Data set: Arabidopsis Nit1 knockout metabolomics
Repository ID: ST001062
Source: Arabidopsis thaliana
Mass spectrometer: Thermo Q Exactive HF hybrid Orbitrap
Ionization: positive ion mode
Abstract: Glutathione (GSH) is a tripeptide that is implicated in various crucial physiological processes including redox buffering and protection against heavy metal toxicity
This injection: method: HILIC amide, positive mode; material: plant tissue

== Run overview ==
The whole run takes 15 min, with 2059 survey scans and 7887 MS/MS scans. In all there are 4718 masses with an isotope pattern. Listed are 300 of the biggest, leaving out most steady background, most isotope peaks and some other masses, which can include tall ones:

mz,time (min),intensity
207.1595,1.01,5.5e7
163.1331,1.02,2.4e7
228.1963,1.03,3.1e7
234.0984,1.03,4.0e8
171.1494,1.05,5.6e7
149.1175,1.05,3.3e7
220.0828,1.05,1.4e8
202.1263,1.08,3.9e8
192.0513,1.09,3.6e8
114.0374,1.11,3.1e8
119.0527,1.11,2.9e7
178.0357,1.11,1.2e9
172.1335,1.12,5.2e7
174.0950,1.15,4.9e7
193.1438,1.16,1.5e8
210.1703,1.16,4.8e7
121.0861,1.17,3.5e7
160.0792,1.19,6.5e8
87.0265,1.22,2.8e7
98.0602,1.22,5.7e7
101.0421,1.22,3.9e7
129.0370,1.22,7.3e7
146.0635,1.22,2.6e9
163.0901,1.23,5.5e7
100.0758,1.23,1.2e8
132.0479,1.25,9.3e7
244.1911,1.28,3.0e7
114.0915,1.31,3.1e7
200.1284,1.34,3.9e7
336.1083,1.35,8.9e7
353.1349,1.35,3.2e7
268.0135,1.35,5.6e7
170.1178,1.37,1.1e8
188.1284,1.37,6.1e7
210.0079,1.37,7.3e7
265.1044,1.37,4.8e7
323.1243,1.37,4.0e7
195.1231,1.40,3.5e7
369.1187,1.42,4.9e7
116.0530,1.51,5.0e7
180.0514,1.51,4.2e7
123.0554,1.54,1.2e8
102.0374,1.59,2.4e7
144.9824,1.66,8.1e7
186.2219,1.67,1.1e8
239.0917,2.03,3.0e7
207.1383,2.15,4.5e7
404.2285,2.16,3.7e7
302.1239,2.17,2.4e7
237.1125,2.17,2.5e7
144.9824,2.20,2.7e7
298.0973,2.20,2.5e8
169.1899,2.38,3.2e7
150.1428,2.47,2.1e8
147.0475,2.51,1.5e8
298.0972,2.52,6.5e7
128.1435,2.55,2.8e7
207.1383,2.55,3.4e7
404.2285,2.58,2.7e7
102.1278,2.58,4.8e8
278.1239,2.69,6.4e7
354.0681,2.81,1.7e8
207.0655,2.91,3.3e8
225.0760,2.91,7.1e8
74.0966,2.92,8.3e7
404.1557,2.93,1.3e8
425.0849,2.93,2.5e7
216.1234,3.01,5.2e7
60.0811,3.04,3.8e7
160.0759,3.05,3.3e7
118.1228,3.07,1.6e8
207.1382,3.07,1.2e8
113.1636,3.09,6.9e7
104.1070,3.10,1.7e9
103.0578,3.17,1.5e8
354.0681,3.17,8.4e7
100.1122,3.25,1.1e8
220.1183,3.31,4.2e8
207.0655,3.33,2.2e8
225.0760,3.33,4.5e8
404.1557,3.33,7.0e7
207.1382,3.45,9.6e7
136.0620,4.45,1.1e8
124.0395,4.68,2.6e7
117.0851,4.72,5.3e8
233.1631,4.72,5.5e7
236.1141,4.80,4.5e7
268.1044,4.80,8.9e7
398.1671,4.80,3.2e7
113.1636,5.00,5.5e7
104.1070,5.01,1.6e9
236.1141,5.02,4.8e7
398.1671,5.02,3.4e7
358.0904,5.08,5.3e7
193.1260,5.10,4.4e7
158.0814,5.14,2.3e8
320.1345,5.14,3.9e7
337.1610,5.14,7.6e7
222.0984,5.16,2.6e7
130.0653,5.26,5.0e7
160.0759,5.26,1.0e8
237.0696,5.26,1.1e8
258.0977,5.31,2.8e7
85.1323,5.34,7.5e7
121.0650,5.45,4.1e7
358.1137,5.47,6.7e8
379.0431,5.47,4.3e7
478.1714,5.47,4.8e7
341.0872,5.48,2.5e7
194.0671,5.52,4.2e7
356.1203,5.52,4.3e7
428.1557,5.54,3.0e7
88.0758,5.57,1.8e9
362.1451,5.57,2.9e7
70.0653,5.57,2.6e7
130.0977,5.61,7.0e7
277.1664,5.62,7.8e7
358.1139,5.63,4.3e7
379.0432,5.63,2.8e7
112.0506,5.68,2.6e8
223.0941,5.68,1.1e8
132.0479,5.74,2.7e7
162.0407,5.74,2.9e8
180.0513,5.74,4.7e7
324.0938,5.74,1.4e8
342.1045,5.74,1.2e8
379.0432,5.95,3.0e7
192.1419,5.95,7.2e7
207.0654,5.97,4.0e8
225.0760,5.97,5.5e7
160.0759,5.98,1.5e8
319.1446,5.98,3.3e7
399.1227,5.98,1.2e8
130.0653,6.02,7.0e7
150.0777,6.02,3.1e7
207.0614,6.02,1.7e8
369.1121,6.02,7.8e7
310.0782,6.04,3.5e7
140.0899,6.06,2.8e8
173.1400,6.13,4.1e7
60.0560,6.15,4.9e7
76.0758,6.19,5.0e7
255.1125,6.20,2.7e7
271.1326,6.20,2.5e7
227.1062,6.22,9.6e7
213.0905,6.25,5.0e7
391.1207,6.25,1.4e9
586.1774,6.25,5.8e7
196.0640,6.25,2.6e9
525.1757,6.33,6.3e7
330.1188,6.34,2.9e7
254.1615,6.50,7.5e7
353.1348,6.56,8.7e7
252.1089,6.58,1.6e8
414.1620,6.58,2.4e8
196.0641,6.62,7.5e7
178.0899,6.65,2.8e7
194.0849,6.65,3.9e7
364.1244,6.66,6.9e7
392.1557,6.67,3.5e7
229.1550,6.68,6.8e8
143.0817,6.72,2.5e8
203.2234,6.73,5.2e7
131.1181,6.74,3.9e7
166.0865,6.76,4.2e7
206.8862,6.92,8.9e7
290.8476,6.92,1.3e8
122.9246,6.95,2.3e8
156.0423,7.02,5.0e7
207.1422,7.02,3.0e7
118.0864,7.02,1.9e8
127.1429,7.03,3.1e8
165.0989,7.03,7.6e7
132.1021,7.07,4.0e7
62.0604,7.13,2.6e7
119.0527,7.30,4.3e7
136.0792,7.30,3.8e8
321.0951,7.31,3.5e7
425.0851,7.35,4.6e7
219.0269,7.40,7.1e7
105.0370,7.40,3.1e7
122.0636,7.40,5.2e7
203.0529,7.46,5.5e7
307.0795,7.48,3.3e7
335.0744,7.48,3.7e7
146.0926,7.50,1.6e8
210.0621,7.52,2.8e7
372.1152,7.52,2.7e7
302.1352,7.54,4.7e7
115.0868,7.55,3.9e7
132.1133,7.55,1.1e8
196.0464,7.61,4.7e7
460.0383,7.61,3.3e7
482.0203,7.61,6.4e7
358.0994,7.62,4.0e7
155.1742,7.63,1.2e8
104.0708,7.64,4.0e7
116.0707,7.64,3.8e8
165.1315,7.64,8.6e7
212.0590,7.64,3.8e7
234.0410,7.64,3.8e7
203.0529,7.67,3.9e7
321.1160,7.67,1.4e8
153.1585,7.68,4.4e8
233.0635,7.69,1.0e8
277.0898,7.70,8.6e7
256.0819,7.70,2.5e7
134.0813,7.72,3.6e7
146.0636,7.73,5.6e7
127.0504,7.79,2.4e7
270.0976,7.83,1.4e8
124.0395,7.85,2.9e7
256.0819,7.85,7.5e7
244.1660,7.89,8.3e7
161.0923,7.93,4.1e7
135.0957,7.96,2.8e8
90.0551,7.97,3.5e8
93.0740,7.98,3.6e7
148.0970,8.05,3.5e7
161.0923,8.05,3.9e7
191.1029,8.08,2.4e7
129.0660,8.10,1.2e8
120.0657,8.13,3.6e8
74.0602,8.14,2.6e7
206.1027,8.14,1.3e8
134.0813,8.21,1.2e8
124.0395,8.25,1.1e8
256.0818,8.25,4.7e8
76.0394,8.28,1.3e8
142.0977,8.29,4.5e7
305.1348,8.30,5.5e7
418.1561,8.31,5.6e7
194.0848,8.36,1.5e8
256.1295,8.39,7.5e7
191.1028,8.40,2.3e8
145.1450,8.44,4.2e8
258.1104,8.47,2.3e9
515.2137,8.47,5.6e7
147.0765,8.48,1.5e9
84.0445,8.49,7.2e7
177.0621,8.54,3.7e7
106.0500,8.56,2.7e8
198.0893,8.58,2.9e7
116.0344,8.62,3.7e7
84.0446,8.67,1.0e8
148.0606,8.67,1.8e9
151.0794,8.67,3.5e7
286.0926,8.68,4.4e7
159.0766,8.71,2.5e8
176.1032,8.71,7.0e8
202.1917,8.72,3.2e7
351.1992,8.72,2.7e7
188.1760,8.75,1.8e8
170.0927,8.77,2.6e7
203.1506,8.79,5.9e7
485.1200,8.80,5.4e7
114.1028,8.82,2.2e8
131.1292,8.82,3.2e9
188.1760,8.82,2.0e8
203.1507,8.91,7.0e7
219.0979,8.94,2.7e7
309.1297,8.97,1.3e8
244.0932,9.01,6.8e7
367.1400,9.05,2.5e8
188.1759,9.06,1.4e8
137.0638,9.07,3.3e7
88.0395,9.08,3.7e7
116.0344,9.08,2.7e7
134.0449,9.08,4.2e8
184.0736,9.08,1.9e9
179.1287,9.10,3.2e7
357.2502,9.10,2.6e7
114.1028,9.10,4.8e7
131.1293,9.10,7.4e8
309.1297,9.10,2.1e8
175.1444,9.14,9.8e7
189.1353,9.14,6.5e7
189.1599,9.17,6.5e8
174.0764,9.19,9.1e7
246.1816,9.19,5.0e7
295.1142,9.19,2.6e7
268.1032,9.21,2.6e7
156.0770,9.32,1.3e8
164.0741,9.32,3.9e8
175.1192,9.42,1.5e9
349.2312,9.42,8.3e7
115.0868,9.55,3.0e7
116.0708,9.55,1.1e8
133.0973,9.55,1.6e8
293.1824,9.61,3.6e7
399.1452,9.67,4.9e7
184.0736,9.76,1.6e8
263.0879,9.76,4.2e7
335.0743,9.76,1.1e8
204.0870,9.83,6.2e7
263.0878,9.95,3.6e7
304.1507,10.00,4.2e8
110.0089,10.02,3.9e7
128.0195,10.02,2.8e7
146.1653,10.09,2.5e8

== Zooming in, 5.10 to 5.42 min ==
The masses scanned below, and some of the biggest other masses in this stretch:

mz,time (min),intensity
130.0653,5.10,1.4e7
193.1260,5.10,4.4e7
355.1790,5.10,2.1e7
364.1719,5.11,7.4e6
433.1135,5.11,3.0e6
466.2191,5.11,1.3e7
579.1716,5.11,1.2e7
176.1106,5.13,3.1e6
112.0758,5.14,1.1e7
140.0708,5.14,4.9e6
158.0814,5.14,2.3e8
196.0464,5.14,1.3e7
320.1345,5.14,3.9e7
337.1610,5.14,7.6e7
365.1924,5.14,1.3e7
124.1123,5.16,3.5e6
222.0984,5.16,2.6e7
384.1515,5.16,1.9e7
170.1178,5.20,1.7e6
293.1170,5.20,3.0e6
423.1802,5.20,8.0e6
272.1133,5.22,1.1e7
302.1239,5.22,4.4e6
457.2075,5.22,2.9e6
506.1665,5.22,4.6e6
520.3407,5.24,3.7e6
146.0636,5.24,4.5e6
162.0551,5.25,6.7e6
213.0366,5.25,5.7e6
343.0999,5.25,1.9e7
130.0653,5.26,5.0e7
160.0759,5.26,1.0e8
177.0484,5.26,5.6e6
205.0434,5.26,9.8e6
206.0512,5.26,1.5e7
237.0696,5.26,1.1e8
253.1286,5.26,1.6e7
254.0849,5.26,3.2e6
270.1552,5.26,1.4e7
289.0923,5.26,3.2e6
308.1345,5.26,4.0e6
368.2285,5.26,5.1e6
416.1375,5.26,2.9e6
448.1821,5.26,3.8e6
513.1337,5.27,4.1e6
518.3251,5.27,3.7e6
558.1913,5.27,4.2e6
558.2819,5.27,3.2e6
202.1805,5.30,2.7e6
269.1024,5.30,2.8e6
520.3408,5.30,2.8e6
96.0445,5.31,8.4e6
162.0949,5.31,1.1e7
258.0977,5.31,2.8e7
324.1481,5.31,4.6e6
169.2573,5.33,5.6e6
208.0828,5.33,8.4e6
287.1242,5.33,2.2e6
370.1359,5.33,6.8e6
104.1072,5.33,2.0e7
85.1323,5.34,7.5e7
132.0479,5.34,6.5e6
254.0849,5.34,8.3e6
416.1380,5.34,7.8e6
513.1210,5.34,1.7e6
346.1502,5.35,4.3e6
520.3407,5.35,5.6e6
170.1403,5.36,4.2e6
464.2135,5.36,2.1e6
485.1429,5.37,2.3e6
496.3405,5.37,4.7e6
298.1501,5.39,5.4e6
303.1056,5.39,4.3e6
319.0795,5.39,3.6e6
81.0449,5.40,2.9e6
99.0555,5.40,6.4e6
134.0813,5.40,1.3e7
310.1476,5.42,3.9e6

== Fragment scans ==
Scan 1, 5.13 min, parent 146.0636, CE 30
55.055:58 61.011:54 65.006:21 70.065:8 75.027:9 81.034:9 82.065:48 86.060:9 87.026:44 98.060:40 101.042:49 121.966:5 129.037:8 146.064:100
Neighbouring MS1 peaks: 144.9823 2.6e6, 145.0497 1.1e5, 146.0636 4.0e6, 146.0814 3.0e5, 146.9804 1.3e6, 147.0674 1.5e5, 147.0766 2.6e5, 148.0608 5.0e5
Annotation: Ion formula C6H12NOS+; adduct and structure open. Class: Sulfoxides.
Fragment ions: 55.055 C4H7+; 61.011 C2H5S+; 65.006 CH5OS+; 70.065 C4H8N+; 75.027 C3H7S+; 81.034 C5H5O+; 82.065 C5H8N+; 86.060 C4H8NO+; 87.026 C4H7S+; 98.060 C5H8NO+; 101.042 C5H9S+; 129.037 C6H9OS+; 146.064 C6H12NOS+ (precursor)

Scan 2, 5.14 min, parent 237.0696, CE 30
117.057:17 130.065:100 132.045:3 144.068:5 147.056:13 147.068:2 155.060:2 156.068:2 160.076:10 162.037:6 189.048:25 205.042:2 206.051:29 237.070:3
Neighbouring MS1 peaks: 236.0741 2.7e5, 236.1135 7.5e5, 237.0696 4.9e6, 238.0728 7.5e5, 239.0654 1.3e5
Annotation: Ion formula C11H13N2O2S+; adduct and structure open. Class: Indoles and derivatives.
Fragment ions: 117.057 C8H7N+•; 130.065 C9H8N+; 147.056 C8H7N2O+; 160.076 C10H10NO+; 162.037 C9H8NS+; 189.048 C10H9N2S+; 206.051 C10H10N2OS+•; 237.070 C11H13N2O2S+ (precursor)

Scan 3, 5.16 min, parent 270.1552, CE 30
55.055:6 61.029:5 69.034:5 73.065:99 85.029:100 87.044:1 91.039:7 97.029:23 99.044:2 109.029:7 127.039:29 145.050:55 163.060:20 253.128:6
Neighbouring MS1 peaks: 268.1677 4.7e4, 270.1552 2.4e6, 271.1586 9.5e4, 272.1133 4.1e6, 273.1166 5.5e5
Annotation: C10H24NO7+; most likely C10H20O7 as [M+NH4]+. No structure assigned.
Candidates for C10H20O7 [M+NH4]+, with the chance of each: 0.08 2,3-Butanediol glucoside, CC(O)C(C)OC1OC(CO)C(O)C(O)C1O; 0.05 2-(3-hydroxybutoxy)-6-(hydroxymethyl)oxane-3,4,5-triol, CC(O)CCOC1OC(CO)C(O)C(O)C1O; 0.87 other
Fragment ions: 55.055 C4H7+; 61.029 C2H5O2+; 69.034 C4H5O+; 73.065 C4H9O+; 85.029 C4H5O2+; 91.039 C3H7O3+; 97.029 C5H5O2+; 109.029 C6H5O2+; 127.039 C6H7O3+; 145.050 C6H9O4+; 253.128 C10H21O7+

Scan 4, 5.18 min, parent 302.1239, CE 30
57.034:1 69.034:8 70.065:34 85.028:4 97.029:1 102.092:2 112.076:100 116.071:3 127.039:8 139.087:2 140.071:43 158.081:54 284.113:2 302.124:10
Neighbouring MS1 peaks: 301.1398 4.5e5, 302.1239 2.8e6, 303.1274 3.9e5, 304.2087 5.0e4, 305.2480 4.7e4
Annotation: Ion formula C13H20NO7+; adduct and structure open.
Fragment ions: 69.034 C4H5O+; 70.065 C4H8N+; 112.076 C6H10NO+; 127.039 C6H7O3+; 140.071 C7H10NO2+; 158.081 C7H12NO3+; 302.124 C13H20NO7+ (precursor)

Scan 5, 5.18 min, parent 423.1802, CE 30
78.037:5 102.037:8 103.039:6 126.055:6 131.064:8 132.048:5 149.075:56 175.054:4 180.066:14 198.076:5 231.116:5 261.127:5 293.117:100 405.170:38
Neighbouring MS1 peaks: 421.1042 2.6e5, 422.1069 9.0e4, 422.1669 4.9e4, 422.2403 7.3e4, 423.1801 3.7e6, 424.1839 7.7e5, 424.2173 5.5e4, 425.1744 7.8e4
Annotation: C17H31N2O8S+; most likely C17H30N2O8S as [M+H]+. No structure assigned.
Candidates for C17H30N2O8S [M+H]+, with the chance of each: 0.11 CC(C)(CO)C(O)C(=O)NCCC(=O)NCCSC(=O)CC(O)CCC(=O)O; 0.05 CC(O)(CC(=O)O)CC(=O)SCCNC(=O)CCNC(=O)C(O)C(C)(C)CO (in silico); 0.84 other
Fragment ions: 78.037 C2H8NS+; 102.037 C4H8NS+; 103.039 C4H7O3+; 126.055 C6H8NO2+; 131.064 C5H11N2S+; 132.048 C5H10NOS+; 149.075 C5H13N2OS+; 180.066 C9H10NO3+; 198.076 C9H12NO4+; 231.116 C10H19N2O2S+; 261.127 C11H21N2O3S+; 293.117 C11H21N2O5S+; 405.170 C17H29N2O7S+

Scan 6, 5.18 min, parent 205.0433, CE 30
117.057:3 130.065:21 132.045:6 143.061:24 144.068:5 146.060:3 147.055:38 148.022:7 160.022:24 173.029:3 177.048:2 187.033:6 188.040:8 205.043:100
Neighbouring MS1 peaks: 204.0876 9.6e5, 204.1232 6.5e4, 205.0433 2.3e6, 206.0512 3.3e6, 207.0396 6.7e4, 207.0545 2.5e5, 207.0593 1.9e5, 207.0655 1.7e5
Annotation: Ion formula C10H9N2OS+; adduct and structure open.
Fragment ions: 130.065 C9H8N+; 132.045 C8H6NO+; 143.061 C9H7N2+; 144.068 C9H8N2+•; 146.060 C9H8NO+; 147.055 C8H7N2O+; 148.022 C8H6NS+; 160.022 C9H6NS+; 177.048 C9H9N2S+; 187.033 C10H7N2S+; 188.040 C10H8N2S+•; 205.043 C10H9N2OS+ (precursor)

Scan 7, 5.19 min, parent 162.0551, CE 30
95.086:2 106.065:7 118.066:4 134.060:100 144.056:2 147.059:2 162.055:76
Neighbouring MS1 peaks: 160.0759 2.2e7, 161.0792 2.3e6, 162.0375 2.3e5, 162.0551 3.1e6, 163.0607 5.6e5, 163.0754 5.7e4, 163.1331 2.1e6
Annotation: Ion formula C9H8NO2+; adduct and structure open.
Fragment ions: 106.065 C7H8N+; 134.060 C8H8NO+; 162.055 C9H8NO2+ (precursor)

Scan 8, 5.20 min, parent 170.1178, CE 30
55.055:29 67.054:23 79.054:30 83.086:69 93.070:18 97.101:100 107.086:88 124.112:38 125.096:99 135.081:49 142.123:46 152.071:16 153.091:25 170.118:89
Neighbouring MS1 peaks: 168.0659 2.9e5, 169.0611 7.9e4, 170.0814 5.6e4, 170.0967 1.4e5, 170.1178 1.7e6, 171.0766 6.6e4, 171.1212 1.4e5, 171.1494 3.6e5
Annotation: Ion formula C9H16NO2+; adduct and structure open.
Candidates for C9H17NO3 [M+H-H2O]+, with the chance of each: 0.10 9-amino-9-oxononanoic acid, NC(=O)CCCCCCCC(=O)O; 0.90 other
Fragment ions: 55.055 C4H7+; 67.054 C5H7+; 79.054 C6H7+; 83.086 C6H11+; 93.070 C7H9+; 97.101 C7H13+; 107.086 C8H11+; 124.112 C8H14N+; 125.096 C8H13O+; 135.081 C9H11O+; 142.123 C8H16NO+; 153.091 C9H13O2+; 170.118 C9H16NO2+ (precursor)

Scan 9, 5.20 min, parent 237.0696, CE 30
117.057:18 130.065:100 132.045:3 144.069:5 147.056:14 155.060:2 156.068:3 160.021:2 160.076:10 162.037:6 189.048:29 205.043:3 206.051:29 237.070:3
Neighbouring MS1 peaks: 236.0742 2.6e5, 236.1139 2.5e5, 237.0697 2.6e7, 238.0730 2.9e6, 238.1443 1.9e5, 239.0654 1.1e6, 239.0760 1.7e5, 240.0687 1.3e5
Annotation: Ion formula C11H13N2O2S+; adduct and structure open. Class: Indoles and derivatives.
Fragment ions: 117.057 C8H7N+•; 130.065 C9H8N+; 147.056 C8H7N2O+; 160.076 C10H10NO+; 162.037 C9H8NS+; 189.048 C10H9N2S+; 206.051 C10H10N2OS+•; 237.070 C11H13N2O2S+ (precursor)

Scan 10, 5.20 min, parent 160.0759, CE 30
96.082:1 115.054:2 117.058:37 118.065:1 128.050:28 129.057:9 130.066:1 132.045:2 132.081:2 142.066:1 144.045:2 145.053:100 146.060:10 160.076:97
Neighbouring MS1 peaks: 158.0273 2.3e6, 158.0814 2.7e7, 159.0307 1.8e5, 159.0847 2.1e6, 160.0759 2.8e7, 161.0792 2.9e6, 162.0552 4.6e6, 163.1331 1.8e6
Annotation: Ion formula C10H10NO+; adduct and structure open. Possibly formed in the source.
Fragment ions: 117.058 C8H7N+•; 128.050 C9H6N+; 145.053 C9H7NO+•; 146.060 C9H8NO+; 160.076 C10H10NO+ (precursor)

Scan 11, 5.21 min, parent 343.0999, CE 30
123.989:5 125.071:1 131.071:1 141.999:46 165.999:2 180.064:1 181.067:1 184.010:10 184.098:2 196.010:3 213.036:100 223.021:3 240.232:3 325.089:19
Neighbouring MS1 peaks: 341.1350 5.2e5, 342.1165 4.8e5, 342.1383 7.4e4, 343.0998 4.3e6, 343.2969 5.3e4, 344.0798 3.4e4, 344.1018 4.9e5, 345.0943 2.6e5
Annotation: C11H23N2O6S2+; most likely C11H22N2O6S2 as [M+H]+. No structure assigned. Class: Carboxylic acids and derivatives.
Candidates for C11H22N2O6S2 [M+H]+, with the chance of each: 0.22 CC(C)(CO)C(O)C(=O)NCCC(=O)NCCS(=O)(O)=S (in silico); 0.78 other
Fragment ions: 141.999 C2H8NO2S2+; 184.010 C4H10NO3S2+; 213.036 C5H13N2O3S2+; 325.089 C11H21N2O5S2+

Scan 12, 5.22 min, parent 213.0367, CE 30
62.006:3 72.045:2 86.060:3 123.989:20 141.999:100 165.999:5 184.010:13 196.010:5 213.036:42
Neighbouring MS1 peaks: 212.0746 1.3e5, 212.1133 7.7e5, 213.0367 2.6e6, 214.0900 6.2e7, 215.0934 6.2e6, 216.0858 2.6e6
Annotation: Comes out with scan 11, whose fragments include this mass, so it may be a piece formed before the scan. Without that clue: C5H13N2O3S2+; most likely C5H12N2O3S2 as [M+H]+. No structure assigned.
Candidates for C5H12N2O3S2 [M+H]+, with the chance of each: 0.20 NCCC(=O)NCCS(=O)(O)=S (in silico); 0.80 other
Fragment ions: 123.989 C2H6NOS2+; 141.999 C2H8NO2S2+; 165.999 C4H8NO2S2+; 184.010 C4H10NO3S2+; 196.010 C5H10NO3S2+; 213.036 C5H13N2O3S2+ (precursor)

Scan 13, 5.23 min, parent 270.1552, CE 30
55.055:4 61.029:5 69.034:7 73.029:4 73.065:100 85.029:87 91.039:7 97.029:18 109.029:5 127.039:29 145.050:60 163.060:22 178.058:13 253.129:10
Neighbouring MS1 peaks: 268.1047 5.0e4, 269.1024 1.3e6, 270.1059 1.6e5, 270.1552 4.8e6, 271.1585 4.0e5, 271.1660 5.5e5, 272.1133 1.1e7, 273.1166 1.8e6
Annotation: C10H24NO7+; most likely C10H20O7 as [M+NH4]+. No structure assigned.
Candidates for C10H20O7 [M+NH4]+, with the chance of each: 0.08 2,3-Butanediol glucoside, CC(O)C(C)OC1OC(CO)C(O)C(O)C1O; 0.05 2-(3-hydroxybutoxy)-6-(hydroxymethyl)oxane-3,4,5-triol, CC(O)CCOC1OC(CO)C(O)C(O)C1O; 0.87 other
Fragment ions: 55.055 C4H7+; 61.029 C2H5O2+; 69.034 C4H5O+; 73.065 C4H9O+; 85.029 C4H5O2+; 91.039 C3H7O3+; 97.029 C5H5O2+; 109.029 C6H5O2+; 127.039 C6H7O3+; 145.050 C6H9O4+; 253.129 C10H21O7+

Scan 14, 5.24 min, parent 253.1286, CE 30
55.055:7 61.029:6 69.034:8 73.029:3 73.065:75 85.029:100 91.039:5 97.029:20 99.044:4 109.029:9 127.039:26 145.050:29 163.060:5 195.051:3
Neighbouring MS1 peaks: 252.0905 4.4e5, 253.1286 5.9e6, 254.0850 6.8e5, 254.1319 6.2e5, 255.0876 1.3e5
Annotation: Elutes with scan 3, and together they fit one molecule, C10H20O7, as [M+NH4]+ there and [M+H]+ here. The ion is then C10H21O7+.
Fragment ions: 55.055 C4H7+; 61.029 C2H5O2+; 69.034 C4H5O+; 73.065 C4H9O+; 85.029 C4H5O2+; 91.039 C3H7O3+; 97.029 C5H5O2+; 99.044 C5H7O2+; 109.029 C6H5O2+; 127.039 C6H7O3+; 163.060 C6H11O5+

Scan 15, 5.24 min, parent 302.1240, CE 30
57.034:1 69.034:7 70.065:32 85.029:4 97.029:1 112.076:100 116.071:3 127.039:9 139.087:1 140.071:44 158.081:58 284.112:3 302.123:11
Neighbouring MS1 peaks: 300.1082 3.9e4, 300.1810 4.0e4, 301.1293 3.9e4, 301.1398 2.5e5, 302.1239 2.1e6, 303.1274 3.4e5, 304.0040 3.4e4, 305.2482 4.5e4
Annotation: Ion formula C13H20NO7+; adduct and structure open.
Fragment ions: 69.034 C4H5O+; 70.065 C4H8N+; 112.076 C6H10NO+; 127.039 C6H7O3+; 140.071 C7H10NO2+; 158.081 C7H12NO3+; 302.123 C13H20NO7+ (precursor)

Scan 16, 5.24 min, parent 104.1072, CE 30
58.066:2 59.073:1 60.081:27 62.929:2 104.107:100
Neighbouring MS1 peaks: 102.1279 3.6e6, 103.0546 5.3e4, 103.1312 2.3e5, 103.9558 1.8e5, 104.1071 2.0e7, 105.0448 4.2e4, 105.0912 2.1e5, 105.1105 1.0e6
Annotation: Ion formula C5H14NO+; adduct and structure open. Class: Organonitrogen compounds. Possibly formed in the source.
Fragment ions: 58.066 C3H8N+; 60.081 C3H10N+; 104.107 C5H14NO+ (precursor)

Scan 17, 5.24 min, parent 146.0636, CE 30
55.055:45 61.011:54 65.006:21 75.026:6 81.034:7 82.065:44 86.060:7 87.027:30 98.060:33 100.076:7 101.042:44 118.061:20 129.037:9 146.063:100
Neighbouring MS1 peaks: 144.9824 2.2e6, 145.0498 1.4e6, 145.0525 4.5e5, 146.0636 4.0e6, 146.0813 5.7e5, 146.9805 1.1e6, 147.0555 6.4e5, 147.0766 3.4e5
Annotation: Ion formula C6H12NOS+; adduct and structure open. Class: Sulfoxides.
Fragment ions: 55.055 C4H7+; 61.011 C2H5S+; 65.006 CH5OS+; 75.026 C3H7S+; 81.034 C5H5O+; 82.065 C5H8N+; 86.060 C4H8NO+; 87.027 C4H7S+; 98.060 C5H8NO+; 100.076 C5H10NO+; 101.042 C5H9S+; 129.037 C6H9OS+; 146.063 C6H12NOS+ (precursor)

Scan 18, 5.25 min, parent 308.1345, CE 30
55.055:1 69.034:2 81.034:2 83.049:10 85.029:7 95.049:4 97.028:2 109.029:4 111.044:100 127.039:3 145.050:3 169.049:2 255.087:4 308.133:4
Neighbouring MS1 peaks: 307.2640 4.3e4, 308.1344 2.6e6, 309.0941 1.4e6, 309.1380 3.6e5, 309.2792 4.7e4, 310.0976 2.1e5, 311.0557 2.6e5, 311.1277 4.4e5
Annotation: Ion formula C12H22NO8+; adduct and structure open. Class: Organooxygen compounds.
Fragment ions: 83.049 C5H7O+; 85.029 C4H5O2+; 111.044 C6H7O2+; 308.133 C12H22NO8+ (precursor)

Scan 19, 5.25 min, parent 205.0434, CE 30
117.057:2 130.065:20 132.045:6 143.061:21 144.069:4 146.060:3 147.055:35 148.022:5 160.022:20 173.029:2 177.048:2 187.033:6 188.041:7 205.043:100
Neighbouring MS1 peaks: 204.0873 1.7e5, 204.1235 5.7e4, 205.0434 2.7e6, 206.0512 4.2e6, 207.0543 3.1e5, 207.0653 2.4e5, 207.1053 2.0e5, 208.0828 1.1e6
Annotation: Ion formula C10H9N2OS+; adduct and structure open.
Fragment ions: 130.065 C9H8N+; 132.045 C8H6NO+; 143.061 C9H7N2+; 144.069 C9H8N2+•; 146.060 C9H8NO+; 147.055 C8H7N2O+; 148.022 C8H6NS+; 160.022 C9H6NS+; 177.048 C9H9N2S+; 187.033 C10H7N2S+; 188.041 C10H8N2S+•; 205.043 C10H9N2OS+ (precursor)

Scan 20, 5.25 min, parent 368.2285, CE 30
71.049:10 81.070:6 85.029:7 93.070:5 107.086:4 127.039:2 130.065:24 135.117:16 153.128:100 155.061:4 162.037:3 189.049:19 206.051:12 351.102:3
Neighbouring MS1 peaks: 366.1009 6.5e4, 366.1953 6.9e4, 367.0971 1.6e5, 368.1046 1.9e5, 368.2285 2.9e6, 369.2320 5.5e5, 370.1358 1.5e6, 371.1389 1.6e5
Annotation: Ion formula C16H34NO8+; adduct and structure open.
Fragment ions: 71.049 C4H7O+; 81.070 C6H9+; 85.029 C4H5O2+; 93.070 C7H9+; 107.086 C8H11+; 135.117 C10H15+; 153.128 C10H17O+

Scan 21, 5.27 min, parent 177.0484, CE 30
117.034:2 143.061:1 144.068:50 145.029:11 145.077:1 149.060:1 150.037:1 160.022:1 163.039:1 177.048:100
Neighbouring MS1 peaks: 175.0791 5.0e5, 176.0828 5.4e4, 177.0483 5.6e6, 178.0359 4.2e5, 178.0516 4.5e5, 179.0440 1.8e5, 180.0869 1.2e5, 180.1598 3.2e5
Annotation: C9H9N2S+; most likely C9H8N2S as [M+H]+. No structure assigned.
Fragment ions: 144.068 C9H8N2+•; 177.048 C9H9N2S+ (precursor)

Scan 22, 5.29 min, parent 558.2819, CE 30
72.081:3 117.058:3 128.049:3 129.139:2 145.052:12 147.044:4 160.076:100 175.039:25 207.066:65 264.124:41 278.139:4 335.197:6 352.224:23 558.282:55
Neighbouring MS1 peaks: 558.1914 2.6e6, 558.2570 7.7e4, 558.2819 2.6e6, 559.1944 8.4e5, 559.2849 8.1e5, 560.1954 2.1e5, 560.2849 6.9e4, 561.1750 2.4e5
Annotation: C29H40N3O8+; most likely C29H39N3O8 as [M+H]+. No structure assigned.
Candidates for C29H39N3O8 [M+H]+, with the chance of each: 0.54 N(1),N(8)-bis(sinapoyl)-spermidine, COc1cc(C=CC(=O)NCCCCNCCCNC(=O)C=Cc2cc(OC)c(O)c(OC)c2)cc(OC)c1O; 0.11 COc1cc(C=CC(=O)NCCCCN(CCCN)C(=O)C=Cc2cc(OC)c(O)c(OC)c2)cc(OC)c1O; 0.09 COc1cc(C=CC(=O)NCCCN(CCCCN)C(=O)C=Cc2cc(OC)c(O)c(OC)c2)cc(OC)c1O; 0.26 other
Fragment ions: 145.052 C9H7NO+•; 147.044 C9H7O2+; 160.076 C10H10NO+; 175.039 C10H7O3+; 207.066 C11H11O4+; 264.124 C14H18NO4+; 335.197 C18H27N2O4+; 352.224 C18H30N3O4+; 558.282 C29H40N3O8+ (precursor)

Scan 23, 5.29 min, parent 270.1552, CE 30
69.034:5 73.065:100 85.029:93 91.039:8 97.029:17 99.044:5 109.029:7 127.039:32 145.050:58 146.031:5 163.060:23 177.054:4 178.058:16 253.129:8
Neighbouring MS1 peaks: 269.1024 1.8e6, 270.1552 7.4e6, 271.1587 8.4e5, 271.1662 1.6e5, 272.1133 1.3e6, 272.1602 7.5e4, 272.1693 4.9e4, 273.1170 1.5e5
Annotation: C10H24NO7+; most likely C10H20O7 as [M+NH4]+. No structure assigned.
Candidates for C10H20O7 [M+NH4]+, with the chance of each: 0.08 2,3-Butanediol glucoside, CC(O)C(C)OC1OC(CO)C(O)C(O)C1O; 0.05 2-(3-hydroxybutoxy)-6-(hydroxymethyl)oxane-3,4,5-triol, CC(O)CCOC1OC(CO)C(O)C(O)C1O; 0.87 other
Fragment ions: 69.034 C4H5O+; 73.065 C4H9O+; 85.029 C4H5O2+; 91.039 C3H7O3+; 97.029 C5H5O2+; 99.044 C5H7O2+; 109.029 C6H5O2+; 127.039 C6H7O3+; 145.050 C6H9O4+; 253.129 C10H21O7+

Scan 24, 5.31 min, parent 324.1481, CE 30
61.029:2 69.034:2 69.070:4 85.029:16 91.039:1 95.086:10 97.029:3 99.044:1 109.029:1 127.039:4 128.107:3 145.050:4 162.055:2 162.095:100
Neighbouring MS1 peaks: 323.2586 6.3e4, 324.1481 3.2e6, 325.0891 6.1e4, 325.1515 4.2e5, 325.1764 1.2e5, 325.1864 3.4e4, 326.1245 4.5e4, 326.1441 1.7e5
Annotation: C13H26NO6S+; most likely C13H25NO6S as [M+H]+. No structure assigned. Class: Organooxygen compounds.
Candidates for C13H25NO6S [M+H]+, with the chance of each: 0.09 CCCCCCC(=NO)SC1OC(CO)C(O)C(O)C1O (in silico); 0.03 CC(C)CCCC(=NO)SC1OC(CO)C(O)C(O)C1O (in silico); 0.88 other
Fragment ions: 85.029 C4H5O2+; 95.086 C7H11+; 162.095 C7H16NOS+

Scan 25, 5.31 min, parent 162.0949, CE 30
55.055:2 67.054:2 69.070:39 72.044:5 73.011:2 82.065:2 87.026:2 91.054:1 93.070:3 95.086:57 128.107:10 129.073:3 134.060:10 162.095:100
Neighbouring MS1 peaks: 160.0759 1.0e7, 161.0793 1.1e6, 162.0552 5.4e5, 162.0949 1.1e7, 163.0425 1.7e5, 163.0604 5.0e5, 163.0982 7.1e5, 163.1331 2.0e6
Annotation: Ion formula C7H16NOS+; adduct and structure open.
Fragment ions: 67.054 C5H7+; 69.070 C5H9+; 72.044 C3H6NO+; 73.011 C3H5S+; 93.070 C7H9+; 95.086 C7H11+; 128.107 C7H14NO+; 162.095 C7H16NOS+ (precursor)

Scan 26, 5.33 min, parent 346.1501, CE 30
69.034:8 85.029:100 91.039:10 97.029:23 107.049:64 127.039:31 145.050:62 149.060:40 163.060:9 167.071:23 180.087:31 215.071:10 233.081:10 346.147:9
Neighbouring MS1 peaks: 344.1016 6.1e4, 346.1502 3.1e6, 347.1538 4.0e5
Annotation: Ion formula C15H24NO8+; adduct and structure open.
Fragment ions: 69.034 C4H5O+; 85.029 C4H5O2+; 91.039 C3H7O3+; 97.029 C5H5O2+; 107.049 C7H7O+; 127.039 C6H7O3+; 145.050 C6H9O4+; 149.060 C9H9O2+; 163.060 C6H11O5+; 167.071 C9H11O3+; 180.087 C6H14NO5+; 215.071 C13H11O3+; 233.081 C13H13O4+; 346.147 C15H24NO8+ (precursor)

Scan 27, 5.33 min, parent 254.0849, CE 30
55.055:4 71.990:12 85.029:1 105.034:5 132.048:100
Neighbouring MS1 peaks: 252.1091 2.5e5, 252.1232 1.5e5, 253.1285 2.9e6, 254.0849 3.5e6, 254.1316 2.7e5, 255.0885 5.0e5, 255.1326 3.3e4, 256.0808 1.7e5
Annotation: Ion formula C12H16NO3S+; adduct and structure open. Class: Benzene and substituted derivatives.
Fragment ions: 71.990 C2H2NS+; 105.034 C7H5O+; 132.048 C5H10NOS+

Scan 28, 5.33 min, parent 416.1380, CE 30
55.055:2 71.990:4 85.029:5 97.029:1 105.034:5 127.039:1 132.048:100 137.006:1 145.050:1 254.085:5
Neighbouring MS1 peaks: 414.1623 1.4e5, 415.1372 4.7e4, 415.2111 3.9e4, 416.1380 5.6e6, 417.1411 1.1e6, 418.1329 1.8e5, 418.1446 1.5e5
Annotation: Ion formula C18H26NO8S+; adduct and structure open.
Fragment ions: 71.990 C2H2NS+; 85.029 C4H5O2+; 105.034 C7H5O+; 132.048 C5H10NOS+; 254.085 C12H16NO3S+

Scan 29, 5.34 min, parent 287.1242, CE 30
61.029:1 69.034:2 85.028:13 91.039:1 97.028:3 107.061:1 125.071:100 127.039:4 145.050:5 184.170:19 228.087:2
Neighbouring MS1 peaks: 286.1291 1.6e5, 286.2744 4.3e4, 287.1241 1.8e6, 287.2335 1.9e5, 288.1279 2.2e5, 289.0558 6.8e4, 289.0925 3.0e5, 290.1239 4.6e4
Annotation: C12H19N2O6+; most likely C12H18N2O6 as [M+H]+. No structure assigned.
Fragment ions: 85.028 C4H5O2+; 125.071 C6H9N2O+; 145.050 C6H9O4+

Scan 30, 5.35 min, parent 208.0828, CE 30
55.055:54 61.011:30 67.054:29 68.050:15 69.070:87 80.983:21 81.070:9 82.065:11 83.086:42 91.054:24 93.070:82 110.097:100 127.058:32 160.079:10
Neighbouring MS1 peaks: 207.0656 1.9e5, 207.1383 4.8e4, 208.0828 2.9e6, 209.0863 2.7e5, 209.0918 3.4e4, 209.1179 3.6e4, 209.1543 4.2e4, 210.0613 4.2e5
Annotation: C8H18NOS2+; most likely C8H17NOS2 as [M+H]+. No structure assigned.
Candidates for C8H17NOS2 [M+H]+, with the chance of each: 0.07 N-hydroxy-7-methylsulfanylheptanethioamide, CSCCCCCCC(S)=NO (in silico); 0.05 CSCCCCCCC(=N)SO (in silico); 0.88 other
Fragment ions: 55.055 C4H7+; 61.011 C2H5S+; 67.054 C5H7+; 68.050 C4H6N+; 69.070 C5H9+; 80.983 CH5S2+; 81.070 C6H9+; 82.065 C5H8N+; 83.086 C6H11+; 91.054 C7H7+; 93.070 C7H9+; 110.097 C7H12N+; 127.058 C7H11S+; 160.079 C7H14NOS+

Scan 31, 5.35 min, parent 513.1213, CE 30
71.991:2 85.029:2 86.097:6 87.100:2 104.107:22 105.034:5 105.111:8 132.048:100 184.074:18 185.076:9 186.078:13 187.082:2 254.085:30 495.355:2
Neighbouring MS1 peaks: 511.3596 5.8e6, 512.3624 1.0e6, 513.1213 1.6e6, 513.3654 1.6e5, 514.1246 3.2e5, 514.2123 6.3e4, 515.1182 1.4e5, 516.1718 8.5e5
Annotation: C18H29N2O11S2+; most likely C18H25NO11S2 as [M+NH4]+. No structure assigned.
Candidates for C18H25NO11S2 [M+NH4]+, with the chance of each: 0.09 O=C(OCCCCC(=NOS(=O)(=O)O)SC1OC(CO)C(O)C(O)C1O)c1ccccc1; 0.04 2-Benzoyloxy-1-ethylethyl glucosinolate, CCC(COC(=O)c1ccccc1)C(=NOS(=O)(=O)O)SC1OC(CO)C(O)C(O)C1O; 0.87 other
Fragment ions: 86.097 C5H12N+; 104.107 C5H14NO+; 105.034 C7H5O+; 132.048 C5H10NOS+; 254.085 C12H16NO3S+

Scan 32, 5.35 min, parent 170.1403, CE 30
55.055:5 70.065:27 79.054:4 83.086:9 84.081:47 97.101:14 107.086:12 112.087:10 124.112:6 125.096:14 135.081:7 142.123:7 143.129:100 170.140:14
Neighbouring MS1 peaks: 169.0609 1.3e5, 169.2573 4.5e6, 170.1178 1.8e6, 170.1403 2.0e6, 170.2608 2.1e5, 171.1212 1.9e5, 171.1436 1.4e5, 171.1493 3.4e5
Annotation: C7H16N5+; most likely C7H15N5 as [M+H]+. No structure assigned.
Fragment ions: 55.055 C4H7+; 70.065 C4H8N+; 84.081 C5H10N+; 112.087 C5H10N3+; 143.129 C6H15N4+; 170.140 C7H16N5+ (precursor)

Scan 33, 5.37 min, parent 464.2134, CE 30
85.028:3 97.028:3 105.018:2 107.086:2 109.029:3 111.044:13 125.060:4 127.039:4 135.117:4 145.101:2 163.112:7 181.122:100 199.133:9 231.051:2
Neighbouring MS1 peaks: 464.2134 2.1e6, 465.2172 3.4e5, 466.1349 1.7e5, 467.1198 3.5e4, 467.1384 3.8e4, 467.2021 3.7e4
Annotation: C20H34NO11+; most likely C20H30O11 as [M+NH4]+. No structure assigned.
Fragment ions: 111.044 C6H7O2+; 135.117 C10H15+; 163.112 C11H15O+; 181.122 C11H17O2+; 199.133 C11H19O3+

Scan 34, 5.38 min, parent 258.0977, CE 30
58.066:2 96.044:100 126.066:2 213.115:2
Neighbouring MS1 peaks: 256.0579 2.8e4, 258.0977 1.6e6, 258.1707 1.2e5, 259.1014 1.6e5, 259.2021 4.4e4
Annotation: Ion formula C11H16NO6+; adduct and structure open.
Fragment ions: 96.044 C5H6NO+

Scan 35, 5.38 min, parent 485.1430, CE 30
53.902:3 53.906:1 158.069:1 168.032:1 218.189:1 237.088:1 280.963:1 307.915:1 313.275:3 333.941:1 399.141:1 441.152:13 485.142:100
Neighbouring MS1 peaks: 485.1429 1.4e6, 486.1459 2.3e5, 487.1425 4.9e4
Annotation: Comes out with scan 33, and the two masses fit one molecule, C20H30O11, as [M+NH4]+ there and [M+K]+ here. The ion is then C20H30KO11+.
Fragment ions: 399.141 C17H28KO8+; 441.152 C19H30KO9+; 485.142 C20H30KO11+ (precursor)

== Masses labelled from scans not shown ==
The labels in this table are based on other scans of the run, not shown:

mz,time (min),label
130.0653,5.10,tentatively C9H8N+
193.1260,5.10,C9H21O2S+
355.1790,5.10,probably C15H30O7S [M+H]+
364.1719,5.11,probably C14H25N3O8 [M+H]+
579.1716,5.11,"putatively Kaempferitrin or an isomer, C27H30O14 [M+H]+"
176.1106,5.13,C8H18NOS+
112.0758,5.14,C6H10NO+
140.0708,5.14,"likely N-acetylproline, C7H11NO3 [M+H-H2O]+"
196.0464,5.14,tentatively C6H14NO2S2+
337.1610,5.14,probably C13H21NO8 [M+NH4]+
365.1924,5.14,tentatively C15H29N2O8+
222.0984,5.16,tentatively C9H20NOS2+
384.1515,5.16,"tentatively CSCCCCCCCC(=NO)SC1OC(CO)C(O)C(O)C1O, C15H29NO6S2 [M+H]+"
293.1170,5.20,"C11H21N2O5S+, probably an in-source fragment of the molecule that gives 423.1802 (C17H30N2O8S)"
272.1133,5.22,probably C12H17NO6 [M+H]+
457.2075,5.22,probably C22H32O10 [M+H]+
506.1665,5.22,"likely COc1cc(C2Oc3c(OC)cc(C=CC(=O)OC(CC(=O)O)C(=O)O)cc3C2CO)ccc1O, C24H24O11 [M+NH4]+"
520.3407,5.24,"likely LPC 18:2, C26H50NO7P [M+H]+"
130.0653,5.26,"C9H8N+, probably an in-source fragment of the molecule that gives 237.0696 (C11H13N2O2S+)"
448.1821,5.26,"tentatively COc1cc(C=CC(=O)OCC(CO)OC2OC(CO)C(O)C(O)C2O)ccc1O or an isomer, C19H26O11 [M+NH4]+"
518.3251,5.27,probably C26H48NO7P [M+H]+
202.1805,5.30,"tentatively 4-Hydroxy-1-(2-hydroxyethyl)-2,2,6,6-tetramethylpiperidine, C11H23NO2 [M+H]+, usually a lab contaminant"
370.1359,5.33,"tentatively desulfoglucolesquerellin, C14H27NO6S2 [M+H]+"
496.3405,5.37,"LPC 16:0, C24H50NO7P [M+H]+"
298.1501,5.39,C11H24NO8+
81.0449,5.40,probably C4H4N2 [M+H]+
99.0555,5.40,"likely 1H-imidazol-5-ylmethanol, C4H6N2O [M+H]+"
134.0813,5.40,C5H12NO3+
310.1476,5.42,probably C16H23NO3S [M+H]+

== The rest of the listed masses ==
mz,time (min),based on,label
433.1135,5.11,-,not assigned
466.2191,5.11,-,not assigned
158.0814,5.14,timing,probably [M+H]+ of the molecule that gives 140.0708 (likely N-acetylproline)
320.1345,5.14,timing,probably [M+H]+ of the molecule that gives 337.1610 (C13H21NO8)
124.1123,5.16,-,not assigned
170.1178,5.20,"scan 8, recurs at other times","C9H16NO2+ (perhaps background, or a peak's tail)"
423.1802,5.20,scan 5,probably C17H30N2O8S [M+H]+
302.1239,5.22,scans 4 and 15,C13H20NO7+
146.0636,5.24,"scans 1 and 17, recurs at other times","C6H12NOS+ (perhaps background, or a peak's tail)"
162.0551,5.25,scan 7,C9H8NO2+
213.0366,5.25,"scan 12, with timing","C5H13N2O3S2+, probably an in-source fragment of the molecule that gives 343.0999 (C11H22N2O6S2)"
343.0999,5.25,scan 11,probably C11H22N2O6S2 [M+H]+
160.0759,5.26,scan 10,C10H10NO+
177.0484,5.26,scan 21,probably C9H8N2S [M+H]+
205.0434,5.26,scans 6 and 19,C10H9N2OS+
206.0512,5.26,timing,probably an in-source fragment of the molecule that gives 237.0696 (C11H13N2O2S+)
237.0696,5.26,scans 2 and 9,C11H13N2O2S+
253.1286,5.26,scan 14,probably C10H20O7 [M+H]+
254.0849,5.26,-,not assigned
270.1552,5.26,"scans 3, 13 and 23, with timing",probably [M+NH4]+ of the molecule that gives 253.1286 (C10H20O7)
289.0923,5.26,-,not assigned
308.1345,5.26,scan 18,C12H22NO8+
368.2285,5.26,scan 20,C16H34NO8+
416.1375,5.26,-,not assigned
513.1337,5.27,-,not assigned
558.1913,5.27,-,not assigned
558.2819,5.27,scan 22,probably C29H39N3O8 [M+H]+
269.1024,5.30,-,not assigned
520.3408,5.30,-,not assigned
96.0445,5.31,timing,probably an in-source fragment of the molecule that gives 258.0977 (C11H16NO6+)
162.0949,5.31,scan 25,C7H16NOS+
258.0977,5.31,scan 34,C11H16NO6+
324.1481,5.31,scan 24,probably C13H25NO6S [M+H]+
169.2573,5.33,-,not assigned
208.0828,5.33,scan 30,probably C8H17NOS2 [M+H]+
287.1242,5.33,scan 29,probably C12H18N2O6 [M+H]+
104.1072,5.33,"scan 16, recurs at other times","C5H14NO+ (perhaps background, or a peak's tail)"
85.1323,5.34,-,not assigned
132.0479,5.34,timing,probably an in-source fragment of the molecule that gives 254.0849 (C12H16NO3S+)
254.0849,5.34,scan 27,C12H16NO3S+
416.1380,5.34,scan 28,C18H26NO8S+
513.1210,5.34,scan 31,probably C18H25NO11S2 [M+NH4]+
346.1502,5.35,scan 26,C15H24NO8+
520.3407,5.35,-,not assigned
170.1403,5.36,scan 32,probably C7H15N5 [M+H]+
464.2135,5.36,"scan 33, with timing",probably [M+NH4]+ of the molecule that gives 485.1429 (C20H30O11)
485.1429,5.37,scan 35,probably C20H30O11 [M+K]+
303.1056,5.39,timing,probably [M+Na]+ of the molecule that gives 298.1501 (C11H20O8)
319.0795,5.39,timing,probably [M+K]+ of the molecule that gives 298.1501 (C11H20O8)

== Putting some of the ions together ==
- At 5.14 min, 2 masses probably come from one molecule, likely N-acetylproline (C7H11NO3): 140.0708 [M+H-H2O]+ and 158.0814 [M+H]+.
- At 5.14 min, 2 masses probably come from one molecule, C13H21NO8: 337.1610 [M+NH4]+ and 320.1345 [M+H]+.
- At 5.20 min, 2 masses probably come from one molecule, C17H30N2O8S: 423.1802 [M+H]+ and 293.1170 fragment.
- At 5.25 min, 2 masses probably come from one molecule, C11H22N2O6S2: 343.0999 [M+H]+ and 213.0366 fragment.
- At 5.26 min, 2 masses probably come from one molecule, C10H20O7: 253.1286 [M+H]+ and 270.1552 [M+NH4]+.
- At 5.37 min, 2 masses probably come from one molecule, C20H30O11: 485.1429 [M+K]+ and 464.2135 [M+NH4]+.
- At 5.39 min, 3 masses probably come from one molecule, C11H20O8: 298.1501 [M+NH4]+, 303.1056 [M+Na]+ and 319.0795 [M+K]+.